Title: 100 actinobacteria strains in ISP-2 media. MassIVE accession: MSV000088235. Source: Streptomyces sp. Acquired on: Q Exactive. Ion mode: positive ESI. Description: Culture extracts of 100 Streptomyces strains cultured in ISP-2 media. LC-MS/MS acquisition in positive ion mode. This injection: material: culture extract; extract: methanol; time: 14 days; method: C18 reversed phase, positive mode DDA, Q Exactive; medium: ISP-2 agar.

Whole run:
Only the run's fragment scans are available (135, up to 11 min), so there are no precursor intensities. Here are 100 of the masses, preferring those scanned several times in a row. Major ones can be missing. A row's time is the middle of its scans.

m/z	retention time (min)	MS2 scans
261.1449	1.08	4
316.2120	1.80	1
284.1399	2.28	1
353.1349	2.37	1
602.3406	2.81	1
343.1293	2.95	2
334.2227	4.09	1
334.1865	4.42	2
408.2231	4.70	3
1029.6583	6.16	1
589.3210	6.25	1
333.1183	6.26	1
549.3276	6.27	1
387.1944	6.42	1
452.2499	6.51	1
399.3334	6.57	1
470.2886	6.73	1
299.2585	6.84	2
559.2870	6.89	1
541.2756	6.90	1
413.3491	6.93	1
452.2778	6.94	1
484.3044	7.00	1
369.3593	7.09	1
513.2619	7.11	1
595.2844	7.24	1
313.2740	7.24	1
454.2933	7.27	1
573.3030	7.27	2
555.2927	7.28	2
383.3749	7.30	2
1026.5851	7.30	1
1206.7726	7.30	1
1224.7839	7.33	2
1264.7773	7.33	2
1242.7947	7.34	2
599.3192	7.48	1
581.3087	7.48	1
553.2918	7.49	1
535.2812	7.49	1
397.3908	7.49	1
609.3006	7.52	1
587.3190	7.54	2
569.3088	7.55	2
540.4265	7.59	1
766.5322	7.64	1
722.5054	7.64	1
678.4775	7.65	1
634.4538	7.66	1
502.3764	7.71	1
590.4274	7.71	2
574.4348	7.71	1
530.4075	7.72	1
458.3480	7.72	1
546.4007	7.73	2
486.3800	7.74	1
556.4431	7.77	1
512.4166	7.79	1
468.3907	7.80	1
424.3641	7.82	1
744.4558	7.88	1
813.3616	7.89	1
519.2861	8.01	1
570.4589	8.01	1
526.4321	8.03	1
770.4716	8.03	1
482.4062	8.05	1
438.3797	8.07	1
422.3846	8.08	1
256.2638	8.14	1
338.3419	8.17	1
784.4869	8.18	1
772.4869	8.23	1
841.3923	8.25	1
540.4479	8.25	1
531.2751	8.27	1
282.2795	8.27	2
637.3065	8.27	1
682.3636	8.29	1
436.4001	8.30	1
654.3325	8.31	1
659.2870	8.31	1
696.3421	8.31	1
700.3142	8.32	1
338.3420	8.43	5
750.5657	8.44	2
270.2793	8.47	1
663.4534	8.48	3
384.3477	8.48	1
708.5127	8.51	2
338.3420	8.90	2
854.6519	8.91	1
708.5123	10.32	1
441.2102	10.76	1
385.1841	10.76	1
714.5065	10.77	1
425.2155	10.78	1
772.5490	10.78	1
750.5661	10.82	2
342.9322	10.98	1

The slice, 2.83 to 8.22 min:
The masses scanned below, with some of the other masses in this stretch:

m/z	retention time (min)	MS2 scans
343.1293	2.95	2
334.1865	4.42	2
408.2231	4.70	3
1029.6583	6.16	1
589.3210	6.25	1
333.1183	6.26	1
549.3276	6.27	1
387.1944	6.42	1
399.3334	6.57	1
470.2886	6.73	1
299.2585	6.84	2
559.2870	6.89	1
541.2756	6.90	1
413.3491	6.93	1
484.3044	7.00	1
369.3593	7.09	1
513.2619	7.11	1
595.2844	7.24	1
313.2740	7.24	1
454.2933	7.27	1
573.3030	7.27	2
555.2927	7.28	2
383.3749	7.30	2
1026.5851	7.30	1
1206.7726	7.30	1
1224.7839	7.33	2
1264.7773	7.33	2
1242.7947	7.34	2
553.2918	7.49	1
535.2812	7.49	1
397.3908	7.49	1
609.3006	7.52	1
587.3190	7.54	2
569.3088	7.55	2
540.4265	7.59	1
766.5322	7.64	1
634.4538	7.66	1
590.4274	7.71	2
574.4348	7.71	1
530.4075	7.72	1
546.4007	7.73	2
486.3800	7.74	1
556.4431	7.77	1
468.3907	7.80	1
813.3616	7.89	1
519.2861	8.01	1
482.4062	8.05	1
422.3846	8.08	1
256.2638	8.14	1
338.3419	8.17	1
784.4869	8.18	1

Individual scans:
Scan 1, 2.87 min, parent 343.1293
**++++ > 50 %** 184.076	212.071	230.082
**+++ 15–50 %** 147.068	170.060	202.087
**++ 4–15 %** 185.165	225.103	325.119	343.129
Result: Precursor loses H2O to 325.119. No formula scored well. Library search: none.

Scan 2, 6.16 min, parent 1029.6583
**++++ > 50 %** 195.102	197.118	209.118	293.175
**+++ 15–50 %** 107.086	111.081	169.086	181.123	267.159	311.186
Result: Small ions: 111.081 C7H11O+, 107.086 C8H11+. No formula scored well. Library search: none.

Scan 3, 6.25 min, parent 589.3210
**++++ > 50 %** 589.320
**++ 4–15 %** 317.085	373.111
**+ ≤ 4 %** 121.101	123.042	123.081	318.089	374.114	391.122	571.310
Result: Precursor loses H2O to 571.310. Small ions: 121.101 C9H13+. Formula candidates: C27H50NaO12+, score 0.08. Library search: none.

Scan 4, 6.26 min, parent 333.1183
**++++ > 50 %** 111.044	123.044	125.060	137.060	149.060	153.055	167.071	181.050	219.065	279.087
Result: Ion C14H21O9+, likely [M+H]+ of C14H20O9; structure open.
Ranked candidates for C14H20O9 [M+H]+: CC(=O)C1(O)COC(C(=O)C(C)O)C(O)(C(C)=O)C1(O)C(C)=O, p=0.09 | CC(=O)C(O)C1OC(O)(C(C)=O)C(O)(C(C)=O)CC1(O)C(C)=O, p=0.06 | none of these, p=0.85
Peak assignments: 111.044 C6H7O2+ | 125.060 C7H9O2+ | 137.060 C8H9O2+ | 149.060 C9H9O2+ | 153.055 C8H9O3+ | 167.071 C9H11O3+ | 181.050 C9H9O4+ | 219.065 C12H11O4+ | 279.087 C14H15O6+

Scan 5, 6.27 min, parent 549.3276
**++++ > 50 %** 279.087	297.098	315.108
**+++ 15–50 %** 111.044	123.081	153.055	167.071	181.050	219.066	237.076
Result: Small ions: 153.055 C8H9O3+, 111.044 C6H7O2+. No formula scored well. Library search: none.

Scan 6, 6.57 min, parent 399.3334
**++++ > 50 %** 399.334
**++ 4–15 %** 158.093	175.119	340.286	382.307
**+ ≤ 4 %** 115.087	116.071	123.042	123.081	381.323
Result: Ion C21H43N4O3+, likely [M+H]+ of C21H42N4O3; structure open. Likely class: Carboxylic acids and derivatives.
Peak assignments: 115.087 C5H11N2O+ | 116.071 C5H10NO2+ | 158.093 C6H12N3O2+ | 175.119 C6H15N4O2+ | 340.286 C20H38NO3+ | 381.323 C21H41N4O2+ | 382.307 C21H40N3O3+ | 399.334 C21H43N4O3+ precursor

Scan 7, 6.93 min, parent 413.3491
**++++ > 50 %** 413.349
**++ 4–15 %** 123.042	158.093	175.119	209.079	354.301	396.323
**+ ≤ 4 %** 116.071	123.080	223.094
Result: Ion C22H45N4O3+, likely [M+H]+ of C22H44N4O3; structure open. Likely class: Carboxylic acids and derivatives.
Ranked candidates for C22H44N4O3 [M+H]+: C16:0 N-Acyl Arginine, CCCCCCCCCCCCCCCC(=O)NC(CCCN=C(N)N)C(=O)O, p=0.16 | none of these, p=0.84
Peak assignments: 116.071 C5H10NO2+ | 158.093 C6H12N3O2+ | 175.119 C6H15N4O2+ | 354.301 C21H40NO3+ | 396.323 C22H42N3O3+ | 413.349 C22H45N4O3+ precursor

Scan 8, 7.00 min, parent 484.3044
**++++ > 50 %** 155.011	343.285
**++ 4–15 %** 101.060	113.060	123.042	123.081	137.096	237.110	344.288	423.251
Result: Composition C22H47NO8P+; not identified further. Likely class: Glycerophospholipids.
Peak assignments: 101.060 C5H9O2+ | 113.060 C6H9O2+ | 137.096 C9H13O+ | 155.011 C3H8O5P+ | 343.285 C20H39O4+ | 423.251 C20H40O7P+

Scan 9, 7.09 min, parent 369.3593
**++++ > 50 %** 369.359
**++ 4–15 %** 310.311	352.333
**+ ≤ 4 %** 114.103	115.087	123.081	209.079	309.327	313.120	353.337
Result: Ion C21H45N4O+, likely [M+H]+ of C21H44N4O; structure open.
Peak assignments: 114.103 C5H12N3+ | 115.087 C5H11N2O+ | 309.327 C20H41N2+ | 310.311 C20H40NO+ | 352.333 C21H42N3O+ | 369.359 C21H45N4O+ precursor

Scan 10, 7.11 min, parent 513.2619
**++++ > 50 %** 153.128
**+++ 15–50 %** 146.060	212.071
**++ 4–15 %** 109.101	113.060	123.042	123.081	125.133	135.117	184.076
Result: Small ions: 153.128 C10H17O+, 135.117 C10H15+, 125.133 C9H17+, 113.060 C6H9O2+, 109.101 C8H13+. No formula scored well. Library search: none.

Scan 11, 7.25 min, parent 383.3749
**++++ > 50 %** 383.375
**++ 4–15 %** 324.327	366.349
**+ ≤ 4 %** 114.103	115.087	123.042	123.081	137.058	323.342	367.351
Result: Ion C22H47N4O+, likely [M+H]+ of C22H46N4O; structure open.
Ranked candidates for C22H46N4O [M+H]+: CCCCCCCCCCCCCCCCC(=O)NCCCCNC(=N)N (in silico), p=0.15 | none of these, p=0.85
Peak assignments: 114.103 C5H12N3+ | 115.087 C5H11N2O+ | 323.342 C21H43N2+ | 324.327 C21H42NO+ | 366.349 C22H44N3O+ | 383.375 C22H47N4O+ precursor

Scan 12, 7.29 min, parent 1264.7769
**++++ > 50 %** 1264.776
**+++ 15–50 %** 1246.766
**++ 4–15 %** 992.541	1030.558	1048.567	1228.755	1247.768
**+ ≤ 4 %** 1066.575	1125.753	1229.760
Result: Precursor loses H2O to 1246.766, 2 H2O to 1228.755. No formula scored well. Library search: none.

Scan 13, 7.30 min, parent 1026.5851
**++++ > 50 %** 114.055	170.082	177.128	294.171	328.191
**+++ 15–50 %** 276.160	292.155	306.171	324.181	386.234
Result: Small ions: 170.082 C8H12NO3+, 114.055 C5H8NO2+. No formula scored well. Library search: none.

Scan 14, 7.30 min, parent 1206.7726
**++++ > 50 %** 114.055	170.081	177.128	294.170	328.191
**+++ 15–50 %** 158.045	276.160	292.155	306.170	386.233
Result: Small ions: 170.081 C8H12NO3+, 114.055 C5H8NO2+. No formula scored well. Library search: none.

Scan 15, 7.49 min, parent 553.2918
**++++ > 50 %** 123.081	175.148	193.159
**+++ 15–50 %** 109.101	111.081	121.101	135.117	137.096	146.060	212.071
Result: [M+H]+ of C31H40N2O7; a weak lead is Manumycin D, CCCCC(C)C=C(C)C=C(C)C(=O)NC1=CC(O)(C=CC=CC=CC(=O)NC2=C(O)CCC2=O)C(O)CC1=O or something close to it.
Ranked candidates for C31H40N2O7 [M+H]+: Manumycin D, CCCCC(C)C=C(C)C=C(C)C(=O)NC1=CC(O)(C=CC=CC=CC(=O)NC2=C(O)CCC2=O)C(O)CC1=O, p=0.29 | none of these, p=0.71
Peak assignments: 109.101 C8H13+ | 111.081 C7H11O+ | 121.101 C9H13+ | 135.117 C10H15+ | 137.096 C9H13O+ | 146.060 C9H8NO+ | 175.148 C13H19+ | 193.159 C13H21O+ | 212.071 C13H10NO2+

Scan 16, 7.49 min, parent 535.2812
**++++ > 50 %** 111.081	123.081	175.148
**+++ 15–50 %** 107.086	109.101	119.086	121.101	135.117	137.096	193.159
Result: Comes out with scan 15, and the two masses fit one molecule, C31H40N2O7, as [M+H]+ there and [M+H-H2O]+ here. That would make the ion C31H39N2O6+.
Peak assignments: 107.086 C8H11+ | 109.101 C8H13+ | 111.081 C7H11O+ | 119.086 C9H11+ | 121.101 C9H13+ | 135.117 C10H15+ | 137.096 C9H13O+ | 175.148 C13H19+ | 193.159 C13H21O+

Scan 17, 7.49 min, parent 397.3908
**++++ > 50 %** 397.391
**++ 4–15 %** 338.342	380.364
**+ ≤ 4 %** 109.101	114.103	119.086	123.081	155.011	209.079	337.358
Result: Ion C23H49N4O+, likely [M+H]+ of C23H48N4O; structure open.
Ranked candidates for C23H48N4O [M+H]+: 5-(diaminomethylideneamino)-N-heptadecylpentanamide, CCCCCCCCCCCCCCCCCNC(=O)CCCCN=C(N)N, p=0.14 | N-[6-(diaminomethylideneamino)hexyl]hexadecanamide, CCCCCCCCCCCCCCCC(=O)NCCCCCCN=C(N)N, p=0.04 | N-[4-(diaminomethylideneamino)butyl]octadecanamide, CCCCCCCCCCCCCCCCCC(=O)NCCCCNC(=N)N (in silico), p=0.03 | none of these, p=0.79
Peak assignments: 109.101 C8H13+ | 114.103 C5H12N3+ | 119.086 C9H11+ | 337.358 C22H45N2+ | 338.342 C22H44NO+ | 380.364 C23H46N3O+ | 397.391 C23H49N4O+ precursor

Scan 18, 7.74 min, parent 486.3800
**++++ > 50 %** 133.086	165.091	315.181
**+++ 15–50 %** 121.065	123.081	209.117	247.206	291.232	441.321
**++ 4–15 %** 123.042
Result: Ion C27H52NO6+, likely [M+NH4]+ of C27H48O6; structure open.
Peak assignments: 121.065 C8H9O+ | 165.091 C10H13O2+ | 209.117 C12H17O3+ | 247.206 C17H27O+ | 315.181 C16H27O6+ | 441.321 C25H45O6+

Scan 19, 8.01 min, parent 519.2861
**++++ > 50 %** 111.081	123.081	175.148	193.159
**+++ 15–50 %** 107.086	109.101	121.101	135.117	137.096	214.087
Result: Small ions: 137.096 C9H13O+, 135.117 C10H15+, 121.101 C9H13+, 111.081 C7H11O+, 109.101 C8H13+, 107.086 C8H11+. Formula candidates: C31H39N2O5+, score 0.15. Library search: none.

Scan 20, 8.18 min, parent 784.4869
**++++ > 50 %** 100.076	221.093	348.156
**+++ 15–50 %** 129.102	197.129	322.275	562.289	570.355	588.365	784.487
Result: Best ion formula, uncertain: C42H66N5O9+.
Peak assignments: 100.076 C5H10NO+ | 129.102 C6H13N2O+ | 197.129 C10H17N2O2+ | 221.093 C11H13N2O3+ | 322.275 C20H36NO2+ | 348.156 C17H22N3O5+ | 562.289 C27H40N5O8+ | 570.355 C32H48N3O6+ | 784.487 C42H66N5O9+ precursor

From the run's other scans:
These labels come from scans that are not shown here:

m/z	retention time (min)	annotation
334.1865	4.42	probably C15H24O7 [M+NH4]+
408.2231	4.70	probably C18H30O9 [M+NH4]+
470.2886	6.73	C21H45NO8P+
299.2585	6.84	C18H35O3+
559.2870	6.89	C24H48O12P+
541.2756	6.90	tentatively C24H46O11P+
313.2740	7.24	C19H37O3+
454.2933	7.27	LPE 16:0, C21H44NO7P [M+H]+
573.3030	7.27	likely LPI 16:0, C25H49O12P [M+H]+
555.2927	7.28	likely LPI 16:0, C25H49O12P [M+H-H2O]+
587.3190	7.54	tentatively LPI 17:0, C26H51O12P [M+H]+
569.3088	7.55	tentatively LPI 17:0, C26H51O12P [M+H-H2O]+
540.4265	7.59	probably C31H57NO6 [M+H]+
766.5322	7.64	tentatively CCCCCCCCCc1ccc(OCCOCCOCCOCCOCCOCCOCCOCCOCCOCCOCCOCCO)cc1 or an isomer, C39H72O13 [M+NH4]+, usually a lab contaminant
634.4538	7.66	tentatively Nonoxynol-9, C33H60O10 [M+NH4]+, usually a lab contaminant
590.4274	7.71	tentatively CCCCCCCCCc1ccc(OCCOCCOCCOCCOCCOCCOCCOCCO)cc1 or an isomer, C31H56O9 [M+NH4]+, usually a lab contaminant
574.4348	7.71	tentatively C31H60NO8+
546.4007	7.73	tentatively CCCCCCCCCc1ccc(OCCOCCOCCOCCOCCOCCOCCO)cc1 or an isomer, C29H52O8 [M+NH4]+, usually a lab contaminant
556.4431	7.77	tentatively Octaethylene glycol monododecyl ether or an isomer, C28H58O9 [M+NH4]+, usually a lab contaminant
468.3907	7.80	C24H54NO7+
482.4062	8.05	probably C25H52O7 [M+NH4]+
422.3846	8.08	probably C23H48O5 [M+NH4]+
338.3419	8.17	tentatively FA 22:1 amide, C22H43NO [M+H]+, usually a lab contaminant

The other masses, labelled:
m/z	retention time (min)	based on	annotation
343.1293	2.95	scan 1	unknown
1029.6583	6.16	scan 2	unknown
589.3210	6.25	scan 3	unknown
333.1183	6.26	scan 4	probably C14H20O9 [M+H]+
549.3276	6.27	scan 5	unknown
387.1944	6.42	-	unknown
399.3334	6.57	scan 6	probably C21H42N4O3 [M+H]+
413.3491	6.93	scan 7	probably C22H44N4O3 [M+H]+
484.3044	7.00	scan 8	C22H47NO8P+
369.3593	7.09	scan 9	probably C21H44N4O [M+H]+
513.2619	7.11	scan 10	unknown
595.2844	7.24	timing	probably [M+Na]+ of the molecule that gives 573.3030 (likely LPI 16:0)
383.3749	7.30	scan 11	probably C22H46N4O [M+H]+
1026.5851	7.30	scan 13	unknown
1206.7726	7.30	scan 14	unknown
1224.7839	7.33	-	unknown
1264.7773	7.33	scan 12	unknown
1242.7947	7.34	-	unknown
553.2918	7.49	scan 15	tentatively Manumycin D or an isomer, C31H40N2O7 [M+H]+
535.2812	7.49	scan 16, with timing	probably [M+H-H2O]+ of the molecule that gives 553.2918 (tentatively Manumycin D or an isomer)
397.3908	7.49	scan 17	probably C23H48N4O [M+H]+
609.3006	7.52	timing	probably [M+Na]+ of the molecule that gives 587.3190 (tentatively LPI 17:0)
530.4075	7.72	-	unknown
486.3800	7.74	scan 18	probably C27H48O6 [M+NH4]+
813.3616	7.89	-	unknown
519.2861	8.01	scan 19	unknown
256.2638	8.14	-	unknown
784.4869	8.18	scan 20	tentatively C42H66N5O9+

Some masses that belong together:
- At 7.27 min, 2 masses probably come from one molecule, likely LPI 16:0 (C25H49O12P): 573.3030 [M+H]+ and 595.2844 [M+Na]+.
- At 7.49 min, 2 masses probably come from one molecule, tentatively Manumycin D or an isomer (C31H40N2O7): 553.2918 [M+H]+ and 535.2812 [M+H-H2O]+.
- At 7.54 min, 2 masses probably come from one molecule, tentatively LPI 17:0 (C26H51O12P): 587.3190 [M+H]+ and 609.3006 [M+Na]+.